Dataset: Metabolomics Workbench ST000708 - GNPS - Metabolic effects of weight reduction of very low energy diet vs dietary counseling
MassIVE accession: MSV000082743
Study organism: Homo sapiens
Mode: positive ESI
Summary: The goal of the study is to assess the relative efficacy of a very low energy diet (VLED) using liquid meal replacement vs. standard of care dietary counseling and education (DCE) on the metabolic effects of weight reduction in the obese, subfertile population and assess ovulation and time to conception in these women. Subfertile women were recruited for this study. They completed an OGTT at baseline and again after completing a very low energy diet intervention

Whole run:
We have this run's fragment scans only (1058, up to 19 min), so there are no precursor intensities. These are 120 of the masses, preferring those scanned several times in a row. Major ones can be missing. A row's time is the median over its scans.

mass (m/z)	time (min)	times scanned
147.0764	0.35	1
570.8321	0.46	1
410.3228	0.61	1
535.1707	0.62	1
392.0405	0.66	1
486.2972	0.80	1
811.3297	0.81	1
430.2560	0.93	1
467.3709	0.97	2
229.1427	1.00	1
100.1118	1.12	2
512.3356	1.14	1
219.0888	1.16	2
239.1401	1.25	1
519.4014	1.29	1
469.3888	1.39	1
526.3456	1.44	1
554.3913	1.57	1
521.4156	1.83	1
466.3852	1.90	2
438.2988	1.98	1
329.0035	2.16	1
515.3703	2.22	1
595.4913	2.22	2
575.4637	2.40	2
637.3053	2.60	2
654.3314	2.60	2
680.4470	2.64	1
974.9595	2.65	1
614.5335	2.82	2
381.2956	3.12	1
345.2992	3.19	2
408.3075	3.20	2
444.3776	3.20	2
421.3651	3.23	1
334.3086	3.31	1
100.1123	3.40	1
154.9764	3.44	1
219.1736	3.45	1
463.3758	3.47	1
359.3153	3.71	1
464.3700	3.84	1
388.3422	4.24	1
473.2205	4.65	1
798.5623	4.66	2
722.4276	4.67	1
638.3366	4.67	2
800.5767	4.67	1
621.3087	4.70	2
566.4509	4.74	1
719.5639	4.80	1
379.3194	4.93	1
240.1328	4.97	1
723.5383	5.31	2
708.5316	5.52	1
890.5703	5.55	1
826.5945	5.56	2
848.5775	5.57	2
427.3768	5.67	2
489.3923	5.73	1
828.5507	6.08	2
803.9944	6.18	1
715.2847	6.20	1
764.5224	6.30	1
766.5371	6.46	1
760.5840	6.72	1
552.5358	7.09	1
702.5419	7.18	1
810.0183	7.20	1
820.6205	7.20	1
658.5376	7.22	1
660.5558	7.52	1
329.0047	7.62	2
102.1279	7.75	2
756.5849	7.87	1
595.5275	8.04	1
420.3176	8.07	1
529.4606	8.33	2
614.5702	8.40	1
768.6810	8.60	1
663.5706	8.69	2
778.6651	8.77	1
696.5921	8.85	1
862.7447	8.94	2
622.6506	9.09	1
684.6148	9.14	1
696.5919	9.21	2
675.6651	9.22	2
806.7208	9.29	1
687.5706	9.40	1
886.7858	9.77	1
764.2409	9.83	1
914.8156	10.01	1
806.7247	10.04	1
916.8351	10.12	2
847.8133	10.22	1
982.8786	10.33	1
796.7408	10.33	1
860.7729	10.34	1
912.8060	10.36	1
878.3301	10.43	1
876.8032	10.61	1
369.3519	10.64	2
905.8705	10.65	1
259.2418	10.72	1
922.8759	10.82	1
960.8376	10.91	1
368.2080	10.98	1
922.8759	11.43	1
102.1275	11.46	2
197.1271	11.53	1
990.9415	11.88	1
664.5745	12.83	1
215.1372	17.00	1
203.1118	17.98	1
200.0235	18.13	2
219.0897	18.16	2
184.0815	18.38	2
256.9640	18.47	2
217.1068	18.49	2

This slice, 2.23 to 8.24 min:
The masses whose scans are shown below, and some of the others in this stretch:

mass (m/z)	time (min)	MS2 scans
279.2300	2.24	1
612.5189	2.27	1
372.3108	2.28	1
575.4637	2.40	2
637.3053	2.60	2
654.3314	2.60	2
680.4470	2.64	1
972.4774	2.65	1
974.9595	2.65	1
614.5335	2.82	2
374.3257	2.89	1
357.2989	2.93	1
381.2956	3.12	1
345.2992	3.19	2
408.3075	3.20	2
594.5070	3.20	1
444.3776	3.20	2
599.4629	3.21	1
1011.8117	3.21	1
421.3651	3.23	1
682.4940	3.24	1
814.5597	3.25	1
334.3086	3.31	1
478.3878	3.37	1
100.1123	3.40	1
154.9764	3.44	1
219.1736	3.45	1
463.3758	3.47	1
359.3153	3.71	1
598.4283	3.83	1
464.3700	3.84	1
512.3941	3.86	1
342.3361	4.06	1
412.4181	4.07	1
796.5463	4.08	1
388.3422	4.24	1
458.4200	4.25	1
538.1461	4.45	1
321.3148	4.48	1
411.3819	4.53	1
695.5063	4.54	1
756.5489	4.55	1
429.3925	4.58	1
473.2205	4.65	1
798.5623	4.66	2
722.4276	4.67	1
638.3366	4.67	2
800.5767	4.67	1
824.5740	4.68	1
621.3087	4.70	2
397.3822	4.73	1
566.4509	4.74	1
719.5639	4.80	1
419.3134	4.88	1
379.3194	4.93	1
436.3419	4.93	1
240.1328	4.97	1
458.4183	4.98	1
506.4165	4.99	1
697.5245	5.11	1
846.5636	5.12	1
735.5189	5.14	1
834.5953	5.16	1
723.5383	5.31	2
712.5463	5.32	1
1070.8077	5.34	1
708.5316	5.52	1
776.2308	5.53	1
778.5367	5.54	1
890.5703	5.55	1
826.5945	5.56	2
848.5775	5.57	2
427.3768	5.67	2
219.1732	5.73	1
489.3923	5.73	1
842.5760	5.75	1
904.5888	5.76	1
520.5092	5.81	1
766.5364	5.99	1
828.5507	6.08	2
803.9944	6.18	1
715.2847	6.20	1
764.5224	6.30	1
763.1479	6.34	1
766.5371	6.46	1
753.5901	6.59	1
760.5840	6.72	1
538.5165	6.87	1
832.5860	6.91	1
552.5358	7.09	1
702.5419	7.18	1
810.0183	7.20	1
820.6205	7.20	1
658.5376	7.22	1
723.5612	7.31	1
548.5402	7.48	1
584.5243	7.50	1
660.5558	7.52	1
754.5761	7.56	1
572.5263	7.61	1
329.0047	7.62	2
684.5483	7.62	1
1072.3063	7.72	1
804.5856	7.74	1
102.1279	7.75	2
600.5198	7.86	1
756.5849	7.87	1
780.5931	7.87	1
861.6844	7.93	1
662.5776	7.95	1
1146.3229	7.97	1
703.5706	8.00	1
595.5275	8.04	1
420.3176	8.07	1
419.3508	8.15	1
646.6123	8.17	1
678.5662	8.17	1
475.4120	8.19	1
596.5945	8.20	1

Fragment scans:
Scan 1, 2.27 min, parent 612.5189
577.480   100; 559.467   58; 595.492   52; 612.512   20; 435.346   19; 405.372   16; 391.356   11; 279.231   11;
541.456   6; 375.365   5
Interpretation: Ion C36H70NO6+, likely [M+NH4]+ of C36H66O6; structure open.
Annotated peaks: 279.231: C18H31O2+; 375.365: C26H47O+; 391.356: C26H47O2+; 405.372: C27H49O2+; 541.456: C36H61O3+; 559.467: C36H63O4+; 577.480: C36H65O5+; 595.492: C36H67O6+; 612.512: C36H70NO6+ (precursor)

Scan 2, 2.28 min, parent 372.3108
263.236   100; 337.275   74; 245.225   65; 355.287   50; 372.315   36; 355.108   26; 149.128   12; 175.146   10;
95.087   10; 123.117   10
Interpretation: [M+NH4]+ of MG 18:2, C21H38O4.
Annotated peaks: 123.117: C9H15+; 175.146: C13H19+; 245.225: C18H29+; 263.236: C18H31O+; 337.275: C21H37O3+

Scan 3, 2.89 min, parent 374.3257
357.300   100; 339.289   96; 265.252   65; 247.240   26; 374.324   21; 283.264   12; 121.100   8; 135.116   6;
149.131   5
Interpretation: [M+NH4]+ of MG 18:1, C21H40O4.
Annotated peaks: 121.100: C9H13+; 135.116: C10H15+; 149.131: C11H17+; 247.240: C18H31+; 265.252: C18H33O+; 283.264: C18H35O2+; 339.289: C21H39O3+; 357.300: C21H41O4+; 374.324: C21H44NO4+ (precursor)

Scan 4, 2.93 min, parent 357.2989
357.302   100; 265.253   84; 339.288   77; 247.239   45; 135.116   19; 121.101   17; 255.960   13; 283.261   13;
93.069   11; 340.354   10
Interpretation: Comes out with scan 3, and the two masses fit one molecule, C21H40O4, as [M+NH4]+ there and [M+H]+ here. So this ion is probably C21H41O4+.
Annotated peaks: 93.069: C7H9+; 121.101: C9H13+; 135.116: C10H15+; 265.253: C18H33O+; 283.261: C18H35O2+; 339.288: C21H39O3+; 357.302: C21H41O4+ (precursor)

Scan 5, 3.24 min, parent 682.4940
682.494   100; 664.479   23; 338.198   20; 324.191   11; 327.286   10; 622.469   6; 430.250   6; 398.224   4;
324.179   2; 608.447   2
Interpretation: Mass differences fit H2O to 664.479, C2H4O2 to 622.469. No confident formula. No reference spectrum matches.

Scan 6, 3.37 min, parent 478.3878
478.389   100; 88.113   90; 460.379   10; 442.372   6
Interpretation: Ion formula C29H52NO4+; adduct and structure open.
Annotated peaks: 88.113: C5H14N+; 460.379: C29H50NO3+; 478.389: C29H52NO4+ (precursor)

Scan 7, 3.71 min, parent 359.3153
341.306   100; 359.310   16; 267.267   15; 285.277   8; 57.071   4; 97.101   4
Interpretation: Ion formula C21H43O4+; adduct and structure open. Class: Glycerolipids.
Annotated peaks: 57.071: C4H9+; 97.101: C7H13+; 267.267: C18H35O+; 285.277: C18H37O2+; 341.306: C21H41O3+

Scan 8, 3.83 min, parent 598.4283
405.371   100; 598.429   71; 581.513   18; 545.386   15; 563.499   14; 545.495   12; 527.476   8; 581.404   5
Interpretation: Ion C33H60NO8+, likely [M+NH4]+ of C33H56O8; structure open.
Possible structures for C33H56O8 [M+NH4]+ (probability): CCCCCCCCCCCCCCCCCCCCCc1cc(O)cc(OC2OC(C(=O)O)C(O)C(O)C2O)c1 (in silico) (21%); other (79%)
Annotated peaks: 405.371: C27H49O2+; 545.386: C33H53O6+; 581.404: C33H57O8+; 598.429: C33H60NO8+ (precursor)

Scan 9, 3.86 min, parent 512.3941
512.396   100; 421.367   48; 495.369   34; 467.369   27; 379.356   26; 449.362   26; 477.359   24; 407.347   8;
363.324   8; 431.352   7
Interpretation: Ion C29H54NO6+, likely [M+NH4]+ of C29H50O6; structure open.
Annotated peaks: 363.324: C24H43O2+; 379.356: C25H47O2+; 421.367: C27H49O3+; 431.352: C28H47O3+; 449.362: C28H49O4+; 467.369: C28H51O5+; 477.359: C29H49O5+; 495.369: C29H51O6+; 512.396: C29H54NO6+ (precursor)

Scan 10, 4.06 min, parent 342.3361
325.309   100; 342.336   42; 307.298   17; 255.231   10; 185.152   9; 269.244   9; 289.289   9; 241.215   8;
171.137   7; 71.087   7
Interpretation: Ion formula C21H44NO2+; adduct and structure open.
Possible structures for C21H40O2 [M+NH4]+ (probability): 10-[(1R,2S)-2-octylcyclopropyl]decanoic acid, CCCCCCCCC1CC1CCCCCCCCCC(=O)O (7%); other (93%)
Annotated peaks: 171.137: C10H19O2+; 185.152: C11H21O2+; 241.215: C15H29O2+; 255.231: C16H31O2+; 289.289: C21H37+; 307.298: C21H39O+; 325.309: C21H41O2+; 342.336: C21H44NO2+ (precursor)

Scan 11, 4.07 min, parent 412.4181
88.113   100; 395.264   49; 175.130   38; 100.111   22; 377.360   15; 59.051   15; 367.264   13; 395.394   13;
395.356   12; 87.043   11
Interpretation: By mass alone: 100.111 C6H14N+, 88.113 C5H14N+, 87.043 C4H7O2+. No confident formula. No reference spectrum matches.

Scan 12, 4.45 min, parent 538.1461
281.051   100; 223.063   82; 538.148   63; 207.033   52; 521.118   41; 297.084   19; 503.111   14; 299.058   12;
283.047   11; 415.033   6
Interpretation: Mass differences fit NH3 to 521.118, H2O + NH3 to 503.111. No confident formula. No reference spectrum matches.

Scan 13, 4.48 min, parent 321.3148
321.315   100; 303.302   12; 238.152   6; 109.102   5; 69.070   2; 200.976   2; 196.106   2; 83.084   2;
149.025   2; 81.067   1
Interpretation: Ion formula C22H41O+; adduct and structure open.
Annotated peaks: 69.070: C5H9+; 109.102: C8H13+; 303.302: C22H39+; 321.315: C22H41O+ (precursor)

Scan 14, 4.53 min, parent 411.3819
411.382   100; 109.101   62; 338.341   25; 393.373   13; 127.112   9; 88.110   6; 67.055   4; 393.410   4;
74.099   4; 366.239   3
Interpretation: Ion formula C26H51O3+; adduct and structure open. Class: Fatty Acyls.
Annotated peaks: 67.055: C5H7+; 109.101: C8H13+; 127.112: C8H15O+; 393.373: C26H49O2+; 411.382: C26H51O3+ (precursor)

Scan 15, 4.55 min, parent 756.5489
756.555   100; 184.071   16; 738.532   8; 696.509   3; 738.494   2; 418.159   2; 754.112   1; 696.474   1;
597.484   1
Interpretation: [M+H]+ of PC 34:3, C42H78NO8P (rule-based lipid annotation).
Annotated peaks: 418.159: C18H29NO8P+; 756.555: C42H79NO8P+ (precursor)

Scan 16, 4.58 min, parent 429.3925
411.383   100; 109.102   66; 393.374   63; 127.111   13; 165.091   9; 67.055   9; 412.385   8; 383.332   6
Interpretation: Ion C26H53O4+, likely [M+H]+ of C26H52O4; structure open. Class: Fatty Acyls.
Annotated peaks: 67.055: C5H7+; 109.102: C8H13+; 127.111: C8H15O+; 393.374: C26H49O2+; 411.383: C26H51O3+

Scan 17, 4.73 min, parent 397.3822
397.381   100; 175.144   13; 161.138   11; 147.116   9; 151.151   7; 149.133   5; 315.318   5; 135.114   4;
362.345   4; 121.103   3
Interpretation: Mass differences fit H2O + NH3 to 362.345. By mass alone: 161.138 C6H17N4O+, 149.133 C11H17+. No confident formula. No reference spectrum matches.

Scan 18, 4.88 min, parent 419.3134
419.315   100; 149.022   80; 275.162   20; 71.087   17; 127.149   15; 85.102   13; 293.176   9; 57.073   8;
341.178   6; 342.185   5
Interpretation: Ion formula C26H43O4+; adduct and structure open. Class: Benzene and substituted derivatives.
Annotated peaks: 85.102: C6H13+; 127.149: C9H19+; 149.022: C8H5O3+; 275.162: C17H23O3+; 293.176: C17H25O4+; 419.315: C26H43O4+ (precursor)

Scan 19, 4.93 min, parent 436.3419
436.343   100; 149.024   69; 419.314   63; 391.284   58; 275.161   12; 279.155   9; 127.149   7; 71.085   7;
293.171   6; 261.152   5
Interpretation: Likely Diisononyl phthalate, CC(C)CCCCCCOC(=O)c1ccccc1C(=O)OCCCCCCC(C)C or a close isomer (C26H42O4, [M+NH4]+). Class: Benzene and substituted derivatives.
Annotated peaks: 71.085: C5H11+; 149.024: C8H5O3+; 391.284: C24H39O4+; 419.314: C26H43O4+; 436.343: C26H46NO4+ (precursor)

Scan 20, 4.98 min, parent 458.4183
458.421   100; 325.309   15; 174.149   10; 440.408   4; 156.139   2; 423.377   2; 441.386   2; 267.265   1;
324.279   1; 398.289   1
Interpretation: Ion C27H56NO4+, likely [M+H]+ of C27H55NO4; structure open. Class: Fatty Acyls.
Possible structures for C27H55NO4 [M+H]+ (probability): CCCCCCCCCCCCCCCCCC(=O)OC(C)CN(CC(C)O)CC(C)O (in silico) (10%); other (90%)
Annotated peaks: 156.139: C9H18NO+; 174.149: C9H20NO2+; 325.309: C21H41O2+; 440.408: C27H54NO3+; 458.421: C27H56NO4+ (precursor)

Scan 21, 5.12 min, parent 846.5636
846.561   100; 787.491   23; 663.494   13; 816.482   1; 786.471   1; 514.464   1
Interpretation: [M+Na]+ of PC 38:5;O, C46H82NO9P.
Annotated peaks: 514.464: C34H60NO2+; 787.491: C43H73NaO9P+; 846.561: C46H82NNaO9P+ (precursor)

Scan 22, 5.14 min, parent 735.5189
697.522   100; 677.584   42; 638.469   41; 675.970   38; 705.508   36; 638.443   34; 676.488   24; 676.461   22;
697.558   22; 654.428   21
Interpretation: Mass differences fit CH2O to 705.508. No confident formula. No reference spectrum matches.

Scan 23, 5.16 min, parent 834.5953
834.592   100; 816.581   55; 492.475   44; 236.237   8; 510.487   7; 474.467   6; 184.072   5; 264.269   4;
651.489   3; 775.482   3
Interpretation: C44H83NO13, [M+H]+: Hex2Cer 32:1;O2 or an isomer (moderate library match). Class: dihexosylceramide.
Annotated peaks: 236.237: C16H30N+; 264.269: C18H34N+; 474.467: C32H60NO+; 816.581: C44H82NO12+; 834.592: C44H84NO13+ (precursor)

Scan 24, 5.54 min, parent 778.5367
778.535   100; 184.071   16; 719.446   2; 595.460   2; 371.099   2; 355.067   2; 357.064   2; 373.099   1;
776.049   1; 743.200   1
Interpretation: PC 36:6, C44H76NO8P, [M+H]+; phosphatidylcholine by its class-specific fragments.

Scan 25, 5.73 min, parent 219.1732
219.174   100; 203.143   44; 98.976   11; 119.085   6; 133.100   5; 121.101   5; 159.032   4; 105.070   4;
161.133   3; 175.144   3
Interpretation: Ion formula C15H23O+; adduct and structure open.
Annotated peaks: 105.070: C8H9+; 119.085: C9H11+; 121.101: C9H13+; 133.100: C10H13+; 161.133: C12H17+; 203.143: C14H19O+; 219.174: C15H23O+ (precursor)

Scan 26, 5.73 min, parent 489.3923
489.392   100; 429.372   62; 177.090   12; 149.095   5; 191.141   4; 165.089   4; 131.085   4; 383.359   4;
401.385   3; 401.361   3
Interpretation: Ion formula C31H53O4+; adduct and structure open.
Annotated peaks: 131.085: C10H11+; 149.095: C10H13O+; 165.089: C10H13O2+; 177.090: C11H13O2+; 401.361: C24H49O4+; 429.372: C29H49O2+; 489.392: C31H53O4+ (precursor)

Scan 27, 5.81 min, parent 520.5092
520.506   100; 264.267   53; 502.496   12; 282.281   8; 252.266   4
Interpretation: Ion formula C34H66NO2+; adduct and structure open. Class: Sphingolipids.
Annotated peaks: 252.266: C17H34N+; 264.267: C18H34N+; 282.281: C18H36NO+; 502.496: C34H64NO+; 520.506: C34H66NO2+ (precursor)

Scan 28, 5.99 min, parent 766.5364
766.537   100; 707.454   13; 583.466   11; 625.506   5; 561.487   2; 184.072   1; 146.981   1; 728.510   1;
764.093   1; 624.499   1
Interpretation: Ion formula C41H78NNaO8P+; adduct and structure open. Class: Glycerophospholipids.
Annotated peaks: 146.981: C2H5NaO4P+; 766.537: C41H78NNaO8P+ (precursor)

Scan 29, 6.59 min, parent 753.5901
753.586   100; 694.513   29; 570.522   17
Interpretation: [M+Na]+ of SM 36:1;O2, C41H83N2O6P.
Annotated peaks: 694.513: C38H74NNaO6P+; 753.586: C41H83N2NaO6P+ (precursor)

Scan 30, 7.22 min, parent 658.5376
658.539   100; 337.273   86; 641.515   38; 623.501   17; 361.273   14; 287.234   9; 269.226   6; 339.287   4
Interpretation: DG 18:2_20:4, C41H68O5, [M+NH4]+; diacylglycerol by its class-specific fragments.
Annotated peaks: 269.226: C20H29+; 287.234: C20H31O+; 337.273: C21H37O3+; 339.287: C21H39O3+; 361.273: C23H37O3+; 623.501: C41H67O4+; 641.515: C41H69O5+; 658.539: C41H72NO5+ (precursor)

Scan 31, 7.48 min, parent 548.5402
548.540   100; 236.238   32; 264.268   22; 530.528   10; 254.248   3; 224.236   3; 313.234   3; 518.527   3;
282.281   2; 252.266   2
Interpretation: Level 3: Cer 36:1;O2 | C36H71NO3 | [M+H-H2O]+.
Annotated peaks: 224.236: C15H30N+; 236.238: C16H30N+; 254.248: C16H32NO+; 264.268: C18H34N+; 282.281: C18H36NO+; 518.527: C35H68NO+; 530.528: C36H68NO+; 548.540: C36H70NO2+ (precursor)

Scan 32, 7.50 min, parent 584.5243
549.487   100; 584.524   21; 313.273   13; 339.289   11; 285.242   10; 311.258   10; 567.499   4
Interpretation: Ion C35H70NO5+, likely [M+NH4]+ of C35H66O5; structure open. Class: Glycerolipids.
Annotated peaks: 285.242: C17H33O3+; 311.258: C19H35O3+; 313.273: C19H37O3+; 339.289: C21H39O3+; 549.487: C35H65O4+; 567.499: C35H67O5+; 584.524: C35H70NO5+ (precursor)

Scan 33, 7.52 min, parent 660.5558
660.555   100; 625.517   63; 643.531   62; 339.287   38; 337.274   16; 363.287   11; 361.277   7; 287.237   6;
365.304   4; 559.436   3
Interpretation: Lipid: DG 38:5 (C41H70O5, [M+NH4]+).
Annotated peaks: 287.237: C20H31O+; 337.274: C21H37O3+; 339.287: C21H39O3+; 363.287: C23H39O3+; 365.304: C23H41O3+; 559.436: C35H59O5+; 625.517: C41H69O4+; 643.531: C41H71O5+; 660.555: C41H74NO5+ (precursor)

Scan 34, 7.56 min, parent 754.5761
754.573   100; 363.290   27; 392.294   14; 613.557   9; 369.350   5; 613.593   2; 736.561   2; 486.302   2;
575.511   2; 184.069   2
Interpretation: Ion formula C43H81NO7P+; adduct and structure open. Class: Glycerophospholipids.
Annotated peaks: 363.290: C23H39O3+; 369.350: C27H45+; 613.557: C41H73O3+; 613.593: C42H77O2+; 736.561: C43H79NO6P+; 754.573: C43H81NO7P+ (precursor)

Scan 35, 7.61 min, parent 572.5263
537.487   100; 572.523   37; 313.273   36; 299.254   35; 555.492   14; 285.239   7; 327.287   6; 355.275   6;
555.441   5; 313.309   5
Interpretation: Fragments are those of a diacylglycerol. Mass fits DG 15:0_16:0, C34H66O5, as [M+NH4]+. Branching and the place of the chain on the backbone are not determined.
Annotated peaks: 313.273: C19H37O3+; 313.309: C20H41O2+; 327.287: C20H39O3+; 537.487: C34H65O4+; 572.523: C34H70NO5+ (precursor)

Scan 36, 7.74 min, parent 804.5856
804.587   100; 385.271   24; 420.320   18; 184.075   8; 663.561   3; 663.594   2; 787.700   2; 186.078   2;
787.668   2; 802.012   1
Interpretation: Ion formula C47H83NO7P+; adduct and structure open. Class: Glycerophospholipids.
Annotated peaks: 184.075: C12H10NO+; 420.320: C22H47NO4P+; 804.587: C47H83NO7P+ (precursor)

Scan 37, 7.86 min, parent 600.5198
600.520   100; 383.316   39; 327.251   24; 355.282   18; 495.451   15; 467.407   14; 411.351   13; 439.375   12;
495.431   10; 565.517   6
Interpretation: Ion formula C35H70NO6+; adduct and structure open. Class: Glycerolipids.
Annotated peaks: 327.251: C19H35O4+; 355.282: C21H39O4+; 383.316: C23H43O4+; 439.375: C27H51O4+; 467.407: C29H55O4+; 600.520: C35H70NO6+ (precursor)

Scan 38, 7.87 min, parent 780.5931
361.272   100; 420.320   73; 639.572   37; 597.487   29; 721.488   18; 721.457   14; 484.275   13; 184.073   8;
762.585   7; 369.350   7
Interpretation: Ion formula C45H83NO7P+; adduct and structure open. Class: Glycerophospholipids.
Annotated peaks: 184.073: C5H15NO4P+; 361.272: C23H37O3+; 369.350: C27H45+; 420.320: C22H47NO4P+; 639.572: C43H75O3+

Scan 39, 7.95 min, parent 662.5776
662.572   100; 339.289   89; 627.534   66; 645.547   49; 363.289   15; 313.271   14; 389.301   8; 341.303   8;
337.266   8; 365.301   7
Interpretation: Ion C41H76NO5+, likely [M+NH4]+ of C41H72O5; structure open. Class: Glycerolipids.
Annotated peaks: 313.271: C19H37O3+; 339.289: C21H39O3+; 341.303: C21H41O3+; 363.289: C23H39O3+; 365.301: C23H41O3+; 389.301: C25H41O3+; 627.534: C41H71O4+; 645.547: C41H73O5+; 662.572: C41H76NO5+ (precursor)

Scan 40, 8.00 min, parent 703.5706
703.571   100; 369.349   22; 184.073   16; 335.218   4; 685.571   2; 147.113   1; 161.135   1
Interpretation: SM 34:1;O2, C39H79N2O6P, [M+H]+; sphingomyelin by its class-specific fragments. Only the total of carbons and double bonds is known.
Annotated peaks: 147.113: C6H15N2O2+; 184.073: C5H15NO4P+; 703.571: C39H80N2O6P+ (precursor)

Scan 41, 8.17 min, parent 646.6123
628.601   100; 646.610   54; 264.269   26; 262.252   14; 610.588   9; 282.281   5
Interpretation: Ion formula C42H80NO3+; adduct and structure open. Class: Sphingolipids.
Annotated peaks: 262.252: C18H32N+; 264.269: C18H34N+; 610.588: C42H76NO+; 628.601: C42H78NO2+; 646.610: C42H80NO3+ (precursor)

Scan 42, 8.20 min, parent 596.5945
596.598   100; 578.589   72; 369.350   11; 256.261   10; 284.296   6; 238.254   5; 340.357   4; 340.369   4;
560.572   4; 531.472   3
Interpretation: Ion formula probably C38H78NO3+. This ion alone may not settle the call.
Annotated peaks: 238.254: C16H32N+; 256.261: C16H34NO+; 284.296: C18H38NO+; 340.357: C22H46NO+; 560.572: C38H74NO+; 578.589: C38H76NO2+; 596.598: C38H78NO3+ (precursor)

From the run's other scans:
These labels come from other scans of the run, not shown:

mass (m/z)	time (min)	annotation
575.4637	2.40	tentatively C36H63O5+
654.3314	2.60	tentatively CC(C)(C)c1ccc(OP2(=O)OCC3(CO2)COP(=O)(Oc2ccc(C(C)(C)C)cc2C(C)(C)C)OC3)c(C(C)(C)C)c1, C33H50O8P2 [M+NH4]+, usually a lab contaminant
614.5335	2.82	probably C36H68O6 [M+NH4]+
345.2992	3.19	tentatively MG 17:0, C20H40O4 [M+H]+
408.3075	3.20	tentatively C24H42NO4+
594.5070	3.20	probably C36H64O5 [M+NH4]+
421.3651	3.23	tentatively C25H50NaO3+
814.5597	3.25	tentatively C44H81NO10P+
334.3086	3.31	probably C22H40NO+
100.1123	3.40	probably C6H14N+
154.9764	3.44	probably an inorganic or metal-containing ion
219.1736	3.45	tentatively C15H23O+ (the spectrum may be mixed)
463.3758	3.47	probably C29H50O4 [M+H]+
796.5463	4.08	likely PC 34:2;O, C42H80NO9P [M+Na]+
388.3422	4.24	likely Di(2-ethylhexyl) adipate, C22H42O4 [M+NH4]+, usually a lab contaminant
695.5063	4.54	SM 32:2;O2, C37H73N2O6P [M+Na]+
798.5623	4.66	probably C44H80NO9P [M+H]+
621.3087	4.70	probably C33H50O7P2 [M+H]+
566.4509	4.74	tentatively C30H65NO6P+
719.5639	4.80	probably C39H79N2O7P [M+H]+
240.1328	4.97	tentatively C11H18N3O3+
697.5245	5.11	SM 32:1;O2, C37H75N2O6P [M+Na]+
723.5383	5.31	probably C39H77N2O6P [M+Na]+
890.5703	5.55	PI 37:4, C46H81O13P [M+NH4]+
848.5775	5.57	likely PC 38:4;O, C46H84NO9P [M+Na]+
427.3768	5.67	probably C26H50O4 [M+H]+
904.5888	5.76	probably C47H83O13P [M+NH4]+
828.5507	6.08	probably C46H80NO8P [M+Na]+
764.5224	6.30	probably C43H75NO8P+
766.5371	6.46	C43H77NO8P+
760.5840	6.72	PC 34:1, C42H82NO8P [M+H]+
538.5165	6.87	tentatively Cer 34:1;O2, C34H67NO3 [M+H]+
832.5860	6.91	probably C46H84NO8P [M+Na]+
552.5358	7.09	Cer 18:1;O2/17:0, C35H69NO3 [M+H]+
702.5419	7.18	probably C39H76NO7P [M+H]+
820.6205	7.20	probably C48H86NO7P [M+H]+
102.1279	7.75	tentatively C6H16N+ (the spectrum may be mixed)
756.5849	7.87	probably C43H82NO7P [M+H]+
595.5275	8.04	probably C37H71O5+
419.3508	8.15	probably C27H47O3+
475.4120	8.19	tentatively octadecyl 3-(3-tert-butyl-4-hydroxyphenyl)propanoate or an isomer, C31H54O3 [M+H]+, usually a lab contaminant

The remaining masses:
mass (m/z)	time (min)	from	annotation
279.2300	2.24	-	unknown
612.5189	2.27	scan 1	probably C36H66O6 [M+NH4]+
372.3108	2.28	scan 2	MG 18:2, C21H38O4 [M+NH4]+
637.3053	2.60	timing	probably [M+H]+ of the molecule that gives 654.3314 (C33H50O8P2), usually a lab contaminant
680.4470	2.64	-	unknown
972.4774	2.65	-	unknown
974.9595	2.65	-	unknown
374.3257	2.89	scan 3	MG 18:1, C21H40O4 [M+NH4]+
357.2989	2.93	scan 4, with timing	probably [M+H]+ of the molecule that gives 374.3257 (MG 18:1)
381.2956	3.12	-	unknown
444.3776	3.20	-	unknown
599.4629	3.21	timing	probably [M+Na]+ of the molecule that gives 594.5070 (C36H64O5)
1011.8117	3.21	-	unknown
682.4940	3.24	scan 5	unknown
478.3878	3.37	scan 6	C29H52NO4+
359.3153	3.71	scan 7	C21H43O4+
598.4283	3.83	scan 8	probably C33H56O8 [M+NH4]+
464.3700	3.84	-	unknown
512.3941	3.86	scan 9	probably C29H50O6 [M+NH4]+
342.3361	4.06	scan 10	C21H44NO2+
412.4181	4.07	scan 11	unknown
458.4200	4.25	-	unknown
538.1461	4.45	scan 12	unknown
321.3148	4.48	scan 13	C22H41O+
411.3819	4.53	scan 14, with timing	probably [M+H-H2O]+ of the molecule that gives 429.3925 (C26H52O4)
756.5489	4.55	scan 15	PC 34:3, C42H78NO8P [M+H]+
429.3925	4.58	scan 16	probably C26H52O4 [M+H]+
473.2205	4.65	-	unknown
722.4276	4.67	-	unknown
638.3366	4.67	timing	probably [M+NH4]+ of the molecule that gives 621.3087 (C33H50O7P2)
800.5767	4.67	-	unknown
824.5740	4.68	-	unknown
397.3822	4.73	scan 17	unknown
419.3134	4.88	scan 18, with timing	probably [M+H]+ of the molecule that gives 436.3419 (likely Diisononyl phthalate or an isomer), usually a lab contaminant
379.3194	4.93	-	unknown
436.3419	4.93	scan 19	likely Diisononyl phthalate or an isomer, C26H42O4 [M+NH4]+, usually a lab contaminant
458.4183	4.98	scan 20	probably C27H55NO4 [M+H]+
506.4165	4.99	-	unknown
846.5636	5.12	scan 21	PC 38:5;O, C46H82NO9P [M+Na]+
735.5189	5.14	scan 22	unknown
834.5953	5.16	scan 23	tentatively Hex2Cer 32:1;O2 or an isomer, C44H83NO13 [M+H]+
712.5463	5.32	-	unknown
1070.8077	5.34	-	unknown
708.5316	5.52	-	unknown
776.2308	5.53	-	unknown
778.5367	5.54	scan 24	PC 36:6, C44H76NO8P [M+H]+
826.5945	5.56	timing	probably [M+H]+ of the molecule that gives 848.5775 (likely PC 38:4;O)
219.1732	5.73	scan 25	C15H23O+
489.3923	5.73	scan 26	C31H53O4+
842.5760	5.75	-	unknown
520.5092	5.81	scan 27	C34H66NO2+
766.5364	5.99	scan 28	C41H78NNaO8P+
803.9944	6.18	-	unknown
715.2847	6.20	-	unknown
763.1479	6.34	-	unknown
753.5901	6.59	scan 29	SM 36:1;O2, C41H83N2O6P [M+Na]+
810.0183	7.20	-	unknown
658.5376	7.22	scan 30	DG 18:2_20:4, C41H68O5 [M+NH4]+
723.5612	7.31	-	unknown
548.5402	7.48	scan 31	Cer 36:1;O2, C36H71NO3 [M+H-H2O]+
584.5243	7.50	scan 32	probably C35H66O5 [M+NH4]+
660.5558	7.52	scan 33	DG 38:5, C41H70O5 [M+NH4]+
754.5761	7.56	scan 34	C43H81NO7P+
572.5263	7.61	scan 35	DG 15:0_16:0, C34H66O5 [M+NH4]+
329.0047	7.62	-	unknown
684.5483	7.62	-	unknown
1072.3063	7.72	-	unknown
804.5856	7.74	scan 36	C47H83NO7P+
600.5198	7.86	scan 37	C35H70NO6+
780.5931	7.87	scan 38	C45H83NO7P+
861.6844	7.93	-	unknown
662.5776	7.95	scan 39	probably C41H72O5 [M+NH4]+
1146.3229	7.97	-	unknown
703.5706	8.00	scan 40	SM 34:1;O2, C39H79N2O6P [M+H]+
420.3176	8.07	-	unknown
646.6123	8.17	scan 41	C42H80NO3+
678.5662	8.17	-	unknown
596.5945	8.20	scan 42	tentatively C38H78NO3+

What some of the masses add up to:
- At 2.60 min, 2 masses probably come from one molecule, tentatively CC(C)(C)c1ccc(OP2(=O)OCC3(CO2)COP(=O)(Oc2ccc(C(C)(C)C)cc2C(C)(C)C)OC3)c(C(C)(C)C)c1 (C33H50O8P2), usually a lab contaminant: 654.3314 [M+NH4]+ and 637.3053 [M+H]+.
- At 2.89 min, 2 masses probably come from one molecule, MG 18:1 (C21H40O4): 374.3257 [M+NH4]+ and 357.2989 [M+H]+.
- At 3.20 min, 2 masses probably come from one molecule, C36H64O5: 594.5070 [M+NH4]+ and 599.4629 [M+Na]+.
- At 4.58 min, 2 masses probably come from one molecule, C26H52O4: 429.3925 [M+H]+ and 411.3819 [M+H-H2O]+.
- At 4.70 min, 2 masses probably come from one molecule, C33H50O7P2: 621.3087 [M+H]+ and 638.3366 [M+NH4]+.
- At 4.93 min, 2 masses probably come from one molecule, likely Diisononyl phthalate or an isomer (C26H42O4), usually a lab contaminant: 436.3419 [M+NH4]+ and 419.3134 [M+H]+.
- At 5.57 min, 2 masses probably come from one molecule, likely PC 38:4;O (C46H84NO9P): 848.5775 [M+Na]+ and 826.5945 [M+H]+.